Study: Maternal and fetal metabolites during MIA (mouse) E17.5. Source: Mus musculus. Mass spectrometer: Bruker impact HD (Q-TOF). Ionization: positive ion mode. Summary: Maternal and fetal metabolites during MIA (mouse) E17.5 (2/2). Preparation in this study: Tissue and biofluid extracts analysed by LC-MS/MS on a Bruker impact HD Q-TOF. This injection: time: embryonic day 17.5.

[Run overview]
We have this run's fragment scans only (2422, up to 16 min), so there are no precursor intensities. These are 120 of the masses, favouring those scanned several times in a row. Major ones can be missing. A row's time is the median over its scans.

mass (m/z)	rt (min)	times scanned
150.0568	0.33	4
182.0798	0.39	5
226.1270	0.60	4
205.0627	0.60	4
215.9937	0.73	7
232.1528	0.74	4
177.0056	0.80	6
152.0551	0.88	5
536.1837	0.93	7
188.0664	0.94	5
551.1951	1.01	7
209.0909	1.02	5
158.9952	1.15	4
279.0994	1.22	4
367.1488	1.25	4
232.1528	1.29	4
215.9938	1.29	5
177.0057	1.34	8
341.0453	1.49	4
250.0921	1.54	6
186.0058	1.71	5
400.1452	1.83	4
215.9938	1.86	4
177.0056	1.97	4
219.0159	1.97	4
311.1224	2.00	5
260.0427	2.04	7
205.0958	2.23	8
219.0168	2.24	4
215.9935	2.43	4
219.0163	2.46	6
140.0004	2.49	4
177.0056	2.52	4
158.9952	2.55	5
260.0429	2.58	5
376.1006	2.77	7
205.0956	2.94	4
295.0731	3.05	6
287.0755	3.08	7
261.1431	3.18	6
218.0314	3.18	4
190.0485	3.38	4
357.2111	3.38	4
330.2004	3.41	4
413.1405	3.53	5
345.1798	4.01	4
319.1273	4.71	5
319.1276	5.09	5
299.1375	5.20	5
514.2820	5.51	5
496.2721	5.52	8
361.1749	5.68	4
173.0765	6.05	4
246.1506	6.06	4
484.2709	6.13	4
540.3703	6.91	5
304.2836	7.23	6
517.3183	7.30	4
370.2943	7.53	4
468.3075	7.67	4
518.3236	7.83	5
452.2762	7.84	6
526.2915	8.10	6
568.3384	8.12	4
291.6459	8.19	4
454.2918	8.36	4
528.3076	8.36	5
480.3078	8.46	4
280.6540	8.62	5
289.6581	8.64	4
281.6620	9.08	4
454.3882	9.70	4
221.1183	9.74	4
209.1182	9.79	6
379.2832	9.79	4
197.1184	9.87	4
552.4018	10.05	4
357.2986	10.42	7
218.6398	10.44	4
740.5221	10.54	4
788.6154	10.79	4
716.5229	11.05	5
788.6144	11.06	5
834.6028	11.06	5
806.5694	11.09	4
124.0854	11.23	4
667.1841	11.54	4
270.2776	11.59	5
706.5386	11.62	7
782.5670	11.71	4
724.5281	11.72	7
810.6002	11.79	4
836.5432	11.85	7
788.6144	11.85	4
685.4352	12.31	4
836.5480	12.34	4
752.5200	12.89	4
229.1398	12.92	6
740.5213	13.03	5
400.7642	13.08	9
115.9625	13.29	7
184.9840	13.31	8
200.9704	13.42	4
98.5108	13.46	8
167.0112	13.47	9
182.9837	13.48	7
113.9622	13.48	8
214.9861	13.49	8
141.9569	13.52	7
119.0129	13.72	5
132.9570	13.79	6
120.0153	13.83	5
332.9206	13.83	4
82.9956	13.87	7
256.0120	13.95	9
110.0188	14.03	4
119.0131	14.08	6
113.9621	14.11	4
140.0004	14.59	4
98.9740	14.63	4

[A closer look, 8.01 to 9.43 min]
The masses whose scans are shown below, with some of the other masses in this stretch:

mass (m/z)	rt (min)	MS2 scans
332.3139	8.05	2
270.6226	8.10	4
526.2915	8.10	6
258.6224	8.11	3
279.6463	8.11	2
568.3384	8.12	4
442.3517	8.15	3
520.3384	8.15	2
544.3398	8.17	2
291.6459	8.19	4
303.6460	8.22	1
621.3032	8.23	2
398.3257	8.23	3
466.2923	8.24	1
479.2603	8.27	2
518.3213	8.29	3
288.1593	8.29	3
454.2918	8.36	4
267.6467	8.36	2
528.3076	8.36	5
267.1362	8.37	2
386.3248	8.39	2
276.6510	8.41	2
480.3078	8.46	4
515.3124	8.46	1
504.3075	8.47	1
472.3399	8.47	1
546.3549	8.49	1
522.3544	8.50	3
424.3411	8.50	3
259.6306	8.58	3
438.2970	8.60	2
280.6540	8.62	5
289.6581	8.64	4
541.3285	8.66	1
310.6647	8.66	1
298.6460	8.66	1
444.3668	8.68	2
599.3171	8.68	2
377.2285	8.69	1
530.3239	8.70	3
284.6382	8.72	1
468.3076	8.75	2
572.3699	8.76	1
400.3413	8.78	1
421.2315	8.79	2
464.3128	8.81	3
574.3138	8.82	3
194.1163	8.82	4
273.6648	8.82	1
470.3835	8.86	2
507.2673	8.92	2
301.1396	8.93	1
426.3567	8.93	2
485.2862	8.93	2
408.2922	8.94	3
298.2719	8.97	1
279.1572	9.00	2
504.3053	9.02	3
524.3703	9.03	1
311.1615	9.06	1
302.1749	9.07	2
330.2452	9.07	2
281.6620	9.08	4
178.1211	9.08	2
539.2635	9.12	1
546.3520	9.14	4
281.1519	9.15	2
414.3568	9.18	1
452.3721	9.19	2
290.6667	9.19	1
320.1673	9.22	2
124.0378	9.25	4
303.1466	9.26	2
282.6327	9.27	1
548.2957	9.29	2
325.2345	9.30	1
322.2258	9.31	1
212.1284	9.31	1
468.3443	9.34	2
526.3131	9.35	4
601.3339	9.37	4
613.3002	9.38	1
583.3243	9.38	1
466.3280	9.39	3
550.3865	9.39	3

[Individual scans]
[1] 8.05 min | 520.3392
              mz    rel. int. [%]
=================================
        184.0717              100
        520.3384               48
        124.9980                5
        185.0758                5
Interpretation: Likely the lipid LPC 18:2 (C26H50NO7P, [M+H]+).
Assigned peaks: m/z 520.3384 C26H51NO7P+ (precursor); m/z 184.0717 C5H15NO4P+; m/z 124.9980 C2H6O4P+

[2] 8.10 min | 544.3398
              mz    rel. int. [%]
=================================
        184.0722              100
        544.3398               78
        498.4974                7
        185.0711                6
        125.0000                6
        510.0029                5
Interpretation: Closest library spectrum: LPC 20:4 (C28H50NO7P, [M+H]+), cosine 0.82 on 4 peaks; too weak to name it.

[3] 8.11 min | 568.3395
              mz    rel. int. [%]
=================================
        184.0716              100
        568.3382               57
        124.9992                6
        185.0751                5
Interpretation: Composition C30H51NO7P+; not identified further. Likely class: Glycerophospholipids.
Assigned peaks: m/z 568.3382 C30H51NO7P+ (precursor); m/z 184.0716 C5H15NO4P+; m/z 124.9992 C2H6O4P+

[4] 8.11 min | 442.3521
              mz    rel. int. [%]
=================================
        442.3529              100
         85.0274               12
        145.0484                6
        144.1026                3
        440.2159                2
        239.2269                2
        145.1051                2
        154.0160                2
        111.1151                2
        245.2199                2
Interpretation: Low-mass fragments fit 111.1151 C8H15+, 85.0274 C4H5O2+.

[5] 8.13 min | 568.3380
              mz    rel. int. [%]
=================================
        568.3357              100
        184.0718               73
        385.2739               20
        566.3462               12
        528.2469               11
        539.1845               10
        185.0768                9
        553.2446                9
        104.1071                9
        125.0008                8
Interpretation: Best ion formula, uncertain: C30H51NO7P+. Likely class: Glycerophospholipids.
Assigned peaks: m/z 568.3357 C30H51NO7P+ (precursor); m/z 385.2739 C28H35N+•; m/z 184.0718 C5H15NO4P+; m/z 104.1071 C5H14NO+

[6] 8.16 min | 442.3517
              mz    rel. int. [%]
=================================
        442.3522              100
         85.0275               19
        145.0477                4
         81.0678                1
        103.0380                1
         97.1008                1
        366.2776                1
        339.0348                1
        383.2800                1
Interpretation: Best ion formula, uncertain: C25H48NO5+. This ion alone may not settle the call.
Assigned peaks: m/z 442.3522 C25H48NO5+ (precursor); m/z 145.0477 C6H9O4+; m/z 103.0380 C4H7O3+; m/z 97.1008 C7H13+; m/z 85.0275 C4H5O2+

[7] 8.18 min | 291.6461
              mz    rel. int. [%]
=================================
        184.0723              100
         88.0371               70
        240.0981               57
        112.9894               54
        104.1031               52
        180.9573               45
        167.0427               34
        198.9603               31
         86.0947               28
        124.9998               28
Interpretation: Low-mass fragments fit 86.0947 C5H12N+.

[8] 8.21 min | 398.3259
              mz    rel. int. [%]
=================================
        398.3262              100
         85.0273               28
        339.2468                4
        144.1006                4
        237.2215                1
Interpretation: acylcarnitine; CAR 16:1; C23H43NO4; [M+H]+.
Assigned peaks: m/z 398.3262 C23H44NO4+ (precursor); m/z 144.1006 C7H14NO2+; m/z 85.0273 C4H5O2+

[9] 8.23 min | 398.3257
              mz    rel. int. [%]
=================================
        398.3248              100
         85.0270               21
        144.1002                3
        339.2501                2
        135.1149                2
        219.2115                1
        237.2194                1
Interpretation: Fragments are those of a acylcarnitine. Mass fits CAR 16:1, C23H43NO4, as [M+H]+. Double-bond position and branching are not determined.
Assigned peaks: m/z 398.3248 C23H44NO4+ (precursor); m/z 339.2501 C20H35O4+ (C3H9N lost); m/z 237.2194 C16H29O+ (C7H15NO3 lost); m/z 144.1002 C7H14NO2+; m/z 135.1149 C10H15+; m/z 85.0270 C4H5O2+

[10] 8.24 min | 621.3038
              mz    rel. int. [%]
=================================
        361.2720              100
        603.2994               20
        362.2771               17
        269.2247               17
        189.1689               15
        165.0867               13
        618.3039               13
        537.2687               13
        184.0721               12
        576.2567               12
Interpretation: A weak lead: LPI 20:4, C29H49O12P, [M+H]+.
Assigned peaks: m/z 361.2720 C23H37O3+; m/z 269.2247 C20H29+

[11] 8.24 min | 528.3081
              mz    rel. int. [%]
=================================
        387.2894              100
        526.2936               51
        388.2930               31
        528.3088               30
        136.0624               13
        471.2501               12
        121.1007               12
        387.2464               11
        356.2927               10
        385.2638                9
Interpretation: lysophosphatidylethanolamine; LPE 22:5; C27H46NO7P; [M+H]+. The chain is known only by its carbons and double bonds.
Assigned peaks: m/z 528.3088 C27H47NO7P+ (precursor); m/z 387.2464 C17H40O7P+ (C10H7N lost); m/z 356.2927 C24H38NO+ (C3H9O6P lost); m/z 121.1007 C9H13+

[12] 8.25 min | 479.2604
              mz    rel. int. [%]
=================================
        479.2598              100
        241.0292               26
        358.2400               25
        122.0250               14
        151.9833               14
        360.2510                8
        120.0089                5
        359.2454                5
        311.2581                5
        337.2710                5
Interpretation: Likely CCCCCCCCCCCCCCCC(=O)NC(CSSCC(N)C(=O)O)C(=O)O or a close isomer (C22H42N2O5S2, [M+H]+). Likely class: Carboxylic acids and derivatives.
Assigned peaks: m/z 479.2598 C22H43N2O5S2+ (precursor); m/z 358.2400 C19H36NO3S+ (C3H7NO2S lost); m/z 337.2710 C21H37O3+ (CH6N2O2S2 lost); m/z 122.0250 C3H8NO2S+

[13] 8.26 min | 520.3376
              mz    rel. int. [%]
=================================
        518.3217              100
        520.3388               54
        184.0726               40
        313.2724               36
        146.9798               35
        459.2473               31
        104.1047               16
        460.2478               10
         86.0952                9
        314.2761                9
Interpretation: Composition C26H51NO7P+; not identified further.

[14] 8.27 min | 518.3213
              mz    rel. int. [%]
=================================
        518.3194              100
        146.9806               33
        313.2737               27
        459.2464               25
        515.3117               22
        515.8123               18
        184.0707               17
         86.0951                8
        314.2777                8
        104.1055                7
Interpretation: Likely the lipid LPC 16:0 (C24H50NO7P, [M+Na]+).
Assigned peaks: m/z 518.3194 C24H50NNaO7P+ (precursor); m/z 459.2464 C21H41NaO7P+ (C3H9N lost); m/z 313.2737 C22H35N+•; m/z 146.9806 C2H5NaO4P+; m/z 104.1055 C5H14NO+; m/z 86.0951 C5H12N+

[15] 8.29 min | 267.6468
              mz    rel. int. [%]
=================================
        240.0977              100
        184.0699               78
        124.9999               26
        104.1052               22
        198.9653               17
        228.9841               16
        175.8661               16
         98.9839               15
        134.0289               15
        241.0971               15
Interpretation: Not annotated.

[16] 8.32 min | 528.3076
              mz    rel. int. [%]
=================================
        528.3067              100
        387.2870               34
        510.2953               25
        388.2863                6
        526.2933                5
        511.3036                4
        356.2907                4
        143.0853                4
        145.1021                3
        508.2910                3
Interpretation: lysophosphatidylethanolamine; LPE 22:5; C27H46NO7P; [M+H]+.
Assigned peaks: m/z 528.3067 C27H47NO7P+ (precursor); m/z 511.3036 C27H46NO6P+•; m/z 510.2953 C27H45NO6P+ (H2O lost); m/z 387.2870 C25H39O3+ (C2H8NO4P lost); m/z 356.2907 C24H38NO+ (C3H9O6P lost); m/z 143.0853 C11H11+

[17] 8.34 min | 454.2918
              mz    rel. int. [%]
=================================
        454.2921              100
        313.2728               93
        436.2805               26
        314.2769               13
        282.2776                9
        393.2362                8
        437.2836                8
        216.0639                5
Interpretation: LPE 16:0, C21H44NO7P, [M+H]+; lysophosphatidylethanolamine by its class-specific fragments. The spectrum gives chain length, not branching or attachment site.
Assigned peaks: m/z 454.2921 C21H45NO7P+ (precursor); m/z 436.2805 C21H43NO6P+ (H2O lost); m/z 393.2362 C19H38O6P+ (C2H7NO lost); m/z 313.2728 C19H37O3+ (C2H8NO4P lost); m/z 282.2776 C18H36NO+ (C3H9O6P lost)

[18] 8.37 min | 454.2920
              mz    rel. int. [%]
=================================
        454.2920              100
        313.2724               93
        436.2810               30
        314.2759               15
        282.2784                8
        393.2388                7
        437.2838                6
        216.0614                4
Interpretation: lysophosphatidylethanolamine; LPE 16:0; C21H44NO7P; [M+H]+. Branching and the place of the chain on the backbone are not determined.
Assigned peaks: m/z 454.2920 C21H45NO7P+ (precursor); m/z 436.2810 C21H43NO6P+ (H2O lost); m/z 393.2388 C19H38O6P+ (C2H7NO lost); m/z 313.2724 C19H37O3+ (C2H8NO4P lost); m/z 282.2784 C18H36NO+ (C3H9O6P lost); m/z 216.0614 C5H15NO6P+

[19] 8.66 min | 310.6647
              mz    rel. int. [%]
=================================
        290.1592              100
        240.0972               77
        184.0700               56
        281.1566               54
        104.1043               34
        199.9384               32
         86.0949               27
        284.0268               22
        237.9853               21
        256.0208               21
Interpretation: Low-mass fragments fit 86.0949 C5H12N+. Often a marker: 86.0949 (leucine or isoleucine immonium); isomers are possible.

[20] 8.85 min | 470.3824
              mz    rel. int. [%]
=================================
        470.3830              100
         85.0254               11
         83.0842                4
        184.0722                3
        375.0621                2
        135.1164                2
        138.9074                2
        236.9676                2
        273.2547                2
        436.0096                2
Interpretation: Best ion formula, uncertain: C27H52NO5+.

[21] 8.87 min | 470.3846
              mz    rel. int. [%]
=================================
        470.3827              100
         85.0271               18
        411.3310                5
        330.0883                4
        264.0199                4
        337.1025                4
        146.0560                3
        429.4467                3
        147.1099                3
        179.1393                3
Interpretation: Low-mass fragments fit 85.0271 C4H5O2+.

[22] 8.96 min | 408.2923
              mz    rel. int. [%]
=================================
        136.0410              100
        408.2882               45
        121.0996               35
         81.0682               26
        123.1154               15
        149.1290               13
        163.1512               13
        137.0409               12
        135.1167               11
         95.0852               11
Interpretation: Best ion formula, uncertain: C24H42NO2S+.
Assigned peaks: m/z 408.2882 C24H42NO2S+ (precursor); m/z 137.0409 C8H9S+; m/z 136.0410 C4H10NO2S+; m/z 135.1167 C10H15+; m/z 123.1154 C9H15+; m/z 121.0996 C9H13+; m/z 95.0852 C7H11+; m/z 81.0682 C6H9+
Structure candidates for C24H41NO2S [M+H]+, most likely first: 0.10 COC(=O)C(N)CSCC=C(C)CCC=C(C)CCC=C(C)CCC=C(C)C; 0.04 CNC(CSCC=C(C)CCC=C(C)CCC=C(C)CCC=C(C)C)C(=O)O (in silico); 0.86 none of these

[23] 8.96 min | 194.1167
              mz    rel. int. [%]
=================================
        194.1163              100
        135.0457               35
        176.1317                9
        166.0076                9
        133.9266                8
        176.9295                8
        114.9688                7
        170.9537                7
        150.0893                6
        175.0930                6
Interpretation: C11H16NO2+; most likely C11H15NO2 as [M+H]+. No structure assigned.

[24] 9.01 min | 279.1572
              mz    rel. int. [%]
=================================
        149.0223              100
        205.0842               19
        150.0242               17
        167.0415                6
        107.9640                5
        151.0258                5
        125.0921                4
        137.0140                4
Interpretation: C16H23O4+; most likely C16H22O4 as [M+H]+. No structure assigned. Likely class: Benzene and substituted derivatives. A better scan would help confirm this.
Assigned peaks: m/z 205.0842 C12H13O3+ (C4H10O lost); m/z 149.0223 C8H5O3+ (C8H18O lost)
Structure candidates for C16H22O4 [M+H]+, most likely first: 0.24 Dibutyl phthalate, CCCCOC(=O)c1ccccc1C(=O)OCCCC; 0.09 Diisobutyl phthalate, CC(C)COC(=O)c1ccccc1C(=O)OCC(C)C; 0.03 Octyl hydrogen phthalate, CCCCCCCCOC(=O)c1ccccc1C(=O)O; 0.03 Butyl isobutyl phthalate, CCCCOC(=O)c1ccccc1C(=O)OCC(C)C; 0.61 none of these

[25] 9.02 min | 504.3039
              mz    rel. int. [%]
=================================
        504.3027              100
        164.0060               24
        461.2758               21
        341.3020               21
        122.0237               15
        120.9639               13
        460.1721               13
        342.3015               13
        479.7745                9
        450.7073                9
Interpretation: Composition C23H48NNaO7P+; not identified further. A better scan would help confirm this.

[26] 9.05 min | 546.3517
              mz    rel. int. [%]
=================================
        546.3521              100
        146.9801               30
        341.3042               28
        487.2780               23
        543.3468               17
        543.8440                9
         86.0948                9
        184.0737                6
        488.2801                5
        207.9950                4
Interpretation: A weak lead: LPC 18:0, C26H54NO7P, [M+Na]+.
Assigned peaks: m/z 546.3521 C26H54NNaO7P+ (precursor); m/z 487.2780 C23H45NaO7P+ (C3H9N lost); m/z 207.9950 C3H8NNaO6P+; m/z 146.9801 C2H5NaO4P+; m/z 86.0948 C5H12N+

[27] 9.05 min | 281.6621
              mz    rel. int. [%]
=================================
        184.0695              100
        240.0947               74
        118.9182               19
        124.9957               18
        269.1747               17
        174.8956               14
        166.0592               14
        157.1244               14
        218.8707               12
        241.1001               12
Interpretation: No annotation.

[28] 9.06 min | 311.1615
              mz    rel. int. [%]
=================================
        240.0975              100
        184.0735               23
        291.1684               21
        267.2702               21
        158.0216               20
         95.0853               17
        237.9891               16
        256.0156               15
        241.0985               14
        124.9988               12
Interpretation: Low-mass fragments fit 95.0853 C7H11+.

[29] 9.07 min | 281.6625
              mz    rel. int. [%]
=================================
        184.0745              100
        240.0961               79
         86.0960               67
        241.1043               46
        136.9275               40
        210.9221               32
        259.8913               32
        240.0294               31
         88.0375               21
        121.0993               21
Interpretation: No annotation.

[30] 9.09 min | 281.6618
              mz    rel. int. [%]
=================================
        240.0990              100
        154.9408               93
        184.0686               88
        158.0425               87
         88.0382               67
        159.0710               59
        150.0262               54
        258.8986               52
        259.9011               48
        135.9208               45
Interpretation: Unassigned.

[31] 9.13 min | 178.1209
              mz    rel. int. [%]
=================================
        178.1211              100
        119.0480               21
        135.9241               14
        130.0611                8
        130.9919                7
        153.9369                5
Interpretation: Best ion formula, uncertain: C11H16NO+. A better scan would help confirm this.

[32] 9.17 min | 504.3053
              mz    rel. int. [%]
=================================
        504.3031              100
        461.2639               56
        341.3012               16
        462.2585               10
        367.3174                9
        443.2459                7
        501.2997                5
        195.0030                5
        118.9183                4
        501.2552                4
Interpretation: Best ion formula, uncertain: C23H48NNaO7P+. A better scan would help confirm this.

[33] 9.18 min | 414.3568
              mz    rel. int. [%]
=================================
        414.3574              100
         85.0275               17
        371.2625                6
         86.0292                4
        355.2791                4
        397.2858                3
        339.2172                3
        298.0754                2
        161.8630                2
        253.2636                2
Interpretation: Composition C24H48NO4+; not identified further.

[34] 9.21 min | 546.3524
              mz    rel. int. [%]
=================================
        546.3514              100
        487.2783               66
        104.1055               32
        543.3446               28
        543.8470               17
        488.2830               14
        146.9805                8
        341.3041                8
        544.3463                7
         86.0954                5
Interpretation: Likely the lipid LPC 18:0 (C26H54NO7P, [M+Na]+).
Assigned peaks: m/z 546.3514 C26H54NNaO7P+ (precursor); m/z 487.2783 C23H45NaO7P+ (C3H9N lost); m/z 146.9805 C2H5NaO4P+; m/z 104.1055 C5H14NO+; m/z 86.0954 C5H12N+

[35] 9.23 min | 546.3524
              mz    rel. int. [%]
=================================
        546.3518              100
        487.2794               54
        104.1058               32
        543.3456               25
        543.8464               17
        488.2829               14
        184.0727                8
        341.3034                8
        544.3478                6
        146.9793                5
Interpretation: Composition C26H54NNaO7P+; not identified further.

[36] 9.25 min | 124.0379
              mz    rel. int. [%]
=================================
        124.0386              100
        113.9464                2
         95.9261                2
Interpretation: Best ion formula, uncertain: C6H6NO2+. A better scan would help confirm this.

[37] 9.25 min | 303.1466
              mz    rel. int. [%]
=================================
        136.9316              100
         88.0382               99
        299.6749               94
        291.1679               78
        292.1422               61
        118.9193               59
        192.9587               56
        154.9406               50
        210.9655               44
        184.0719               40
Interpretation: Low-mass fragments fit 88.0382 C3H6NO2+.

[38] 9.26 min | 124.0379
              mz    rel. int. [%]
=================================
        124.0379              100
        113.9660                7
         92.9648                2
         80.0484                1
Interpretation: Best ion formula, uncertain: C6H6NO2+. A better scan would help confirm this.

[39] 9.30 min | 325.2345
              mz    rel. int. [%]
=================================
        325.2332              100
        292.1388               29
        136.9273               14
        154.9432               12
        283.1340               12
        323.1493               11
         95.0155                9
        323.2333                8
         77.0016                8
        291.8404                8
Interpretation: Best ion formula, uncertain: C17H34NaO4+. This ion alone may not settle the call.

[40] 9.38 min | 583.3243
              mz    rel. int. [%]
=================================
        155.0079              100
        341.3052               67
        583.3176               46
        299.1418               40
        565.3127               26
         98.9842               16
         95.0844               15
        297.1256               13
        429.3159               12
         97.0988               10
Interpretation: Best ion formula, uncertain: C27H52O11P+. This ion alone may not settle the call.
Assigned peaks: m/z 583.3176 C27H52O11P+ (precursor); m/z 429.3159 C24H45O6+ (C3H7O5P lost); m/z 299.1418 C22H19O+; m/z 297.1256 C22H17O+; m/z 155.0079 C3H8O5P+; m/z 98.9842 H4O4P+; m/z 95.0844 C7H11+

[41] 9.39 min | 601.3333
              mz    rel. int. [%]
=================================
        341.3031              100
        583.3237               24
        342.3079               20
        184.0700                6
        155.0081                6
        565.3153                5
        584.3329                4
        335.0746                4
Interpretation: Lipid LPI 18:0 (C27H53O12P, [M+H]+); chains and positions are not fixed.
Assigned peaks: m/z 341.3031 C21H41O3+; m/z 155.0081 C3H8O5P+

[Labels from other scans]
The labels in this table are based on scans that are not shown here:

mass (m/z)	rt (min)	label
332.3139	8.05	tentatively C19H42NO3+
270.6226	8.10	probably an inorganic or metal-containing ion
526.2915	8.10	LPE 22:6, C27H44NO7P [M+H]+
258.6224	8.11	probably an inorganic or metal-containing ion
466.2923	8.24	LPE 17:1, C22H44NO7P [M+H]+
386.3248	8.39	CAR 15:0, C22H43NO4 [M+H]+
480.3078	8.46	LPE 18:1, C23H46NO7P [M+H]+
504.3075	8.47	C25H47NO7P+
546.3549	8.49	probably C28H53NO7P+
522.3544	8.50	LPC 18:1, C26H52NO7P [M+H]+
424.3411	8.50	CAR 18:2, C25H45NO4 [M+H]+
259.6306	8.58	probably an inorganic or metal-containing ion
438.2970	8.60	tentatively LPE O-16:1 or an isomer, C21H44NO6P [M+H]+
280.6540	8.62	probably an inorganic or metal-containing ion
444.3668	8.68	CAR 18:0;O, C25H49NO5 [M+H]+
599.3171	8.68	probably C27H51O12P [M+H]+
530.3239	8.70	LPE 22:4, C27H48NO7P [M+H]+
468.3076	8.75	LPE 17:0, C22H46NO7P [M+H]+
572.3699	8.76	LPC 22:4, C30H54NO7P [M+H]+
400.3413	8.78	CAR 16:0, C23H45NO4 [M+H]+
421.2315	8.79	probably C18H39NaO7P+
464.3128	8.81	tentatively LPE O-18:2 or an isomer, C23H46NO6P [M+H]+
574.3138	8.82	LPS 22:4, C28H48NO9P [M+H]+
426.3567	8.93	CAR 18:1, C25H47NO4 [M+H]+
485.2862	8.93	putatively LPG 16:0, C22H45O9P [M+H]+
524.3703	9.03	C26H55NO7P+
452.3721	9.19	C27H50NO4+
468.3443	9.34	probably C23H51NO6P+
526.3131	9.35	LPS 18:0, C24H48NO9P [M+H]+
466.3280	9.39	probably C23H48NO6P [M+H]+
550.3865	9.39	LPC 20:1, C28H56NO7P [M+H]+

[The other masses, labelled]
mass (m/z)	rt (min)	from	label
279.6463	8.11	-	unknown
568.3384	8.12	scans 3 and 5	C30H51NO7P+
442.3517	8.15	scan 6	tentatively C25H48NO5+
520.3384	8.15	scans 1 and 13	likely LPC 18:2, C26H50NO7P [M+H]+
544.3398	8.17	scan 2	unknown
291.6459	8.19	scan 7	unknown
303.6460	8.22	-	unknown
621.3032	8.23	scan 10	tentatively LPI 20:4, C29H49O12P [M+H]+
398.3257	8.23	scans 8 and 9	CAR 16:1, C23H43NO4 [M+H]+
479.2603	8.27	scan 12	likely CCCCCCCCCCCCCCCC(=O)NC(CSSCC(N)C(=O)O)C(=O)O or an isomer, C22H42N2O5S2 [M+H]+
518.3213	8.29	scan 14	likely LPC 16:0, C24H50NO7P [M+Na]+
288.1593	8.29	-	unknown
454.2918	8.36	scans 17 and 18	LPE 16:0, C21H44NO7P [M+H]+
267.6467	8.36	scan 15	unknown
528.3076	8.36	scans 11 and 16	LPE 22:5, C27H46NO7P [M+H]+
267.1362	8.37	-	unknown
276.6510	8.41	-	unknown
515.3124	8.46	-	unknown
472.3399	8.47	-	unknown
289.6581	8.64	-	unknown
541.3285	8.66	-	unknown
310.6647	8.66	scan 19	unknown
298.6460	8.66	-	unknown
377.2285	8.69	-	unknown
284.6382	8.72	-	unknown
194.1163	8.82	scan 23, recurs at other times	probably C11H15NO2 [M+H]+ (perhaps background, or a peak's tail)
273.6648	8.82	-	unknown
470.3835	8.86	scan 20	tentatively C27H52NO5+
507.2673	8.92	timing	probably [M+Na]+ of the molecule that gives 485.2862 (putatively LPG 16:0)
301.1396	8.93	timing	probably [M+Na]+ of the molecule that gives 279.1572 (C16H22O4)
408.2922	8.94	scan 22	tentatively C24H42NO2S+
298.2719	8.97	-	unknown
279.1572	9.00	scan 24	probably C16H22O4 [M+H]+
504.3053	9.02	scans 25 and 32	probably C23H48NNaO7P+
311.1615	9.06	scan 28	unknown
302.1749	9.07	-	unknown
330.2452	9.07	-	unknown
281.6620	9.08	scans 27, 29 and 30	unknown
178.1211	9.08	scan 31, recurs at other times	tentatively C11H16NO+ (perhaps background, or a peak's tail)
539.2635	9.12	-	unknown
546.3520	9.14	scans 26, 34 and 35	likely LPC 18:0, C26H54NO7P [M+Na]+
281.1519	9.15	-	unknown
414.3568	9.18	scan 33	probably C24H48NO4+
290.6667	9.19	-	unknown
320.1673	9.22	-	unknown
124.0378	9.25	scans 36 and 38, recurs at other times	tentatively C6H6NO2+ (perhaps background, or a peak's tail)
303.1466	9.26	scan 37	unknown
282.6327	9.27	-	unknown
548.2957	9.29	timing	probably [M+Na]+ of the molecule that gives 526.3131 (LPS 18:0)
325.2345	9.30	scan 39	tentatively C17H34NaO4+
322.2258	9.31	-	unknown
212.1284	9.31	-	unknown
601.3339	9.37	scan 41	LPI 18:0, C27H53O12P [M+H]+
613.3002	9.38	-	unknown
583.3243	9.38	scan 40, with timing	probably [M+H-H2O]+ of the molecule that gives 601.3339 (LPI 18:0)

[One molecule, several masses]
- At 8.93 min, 2 masses probably come from one molecule, putatively LPG 16:0 (C22H45O9P): 485.2862 [M+H]+ and 507.2673 [M+Na]+.
- At 9.00 min, 2 masses probably come from one molecule, C16H22O4: 279.1572 [M+H]+ and 301.1396 [M+Na]+.
- At 9.35 min, 2 masses probably come from one molecule, LPS 18:0 (C24H48NO9P): 526.3131 [M+H]+ and 548.2957 [M+Na]+.
- At 9.37 min, 2 masses probably come from one molecule, LPI 18:0 (C27H53O12P): 601.3339 [M+H]+ and 583.3243 [M+H-H2O]+.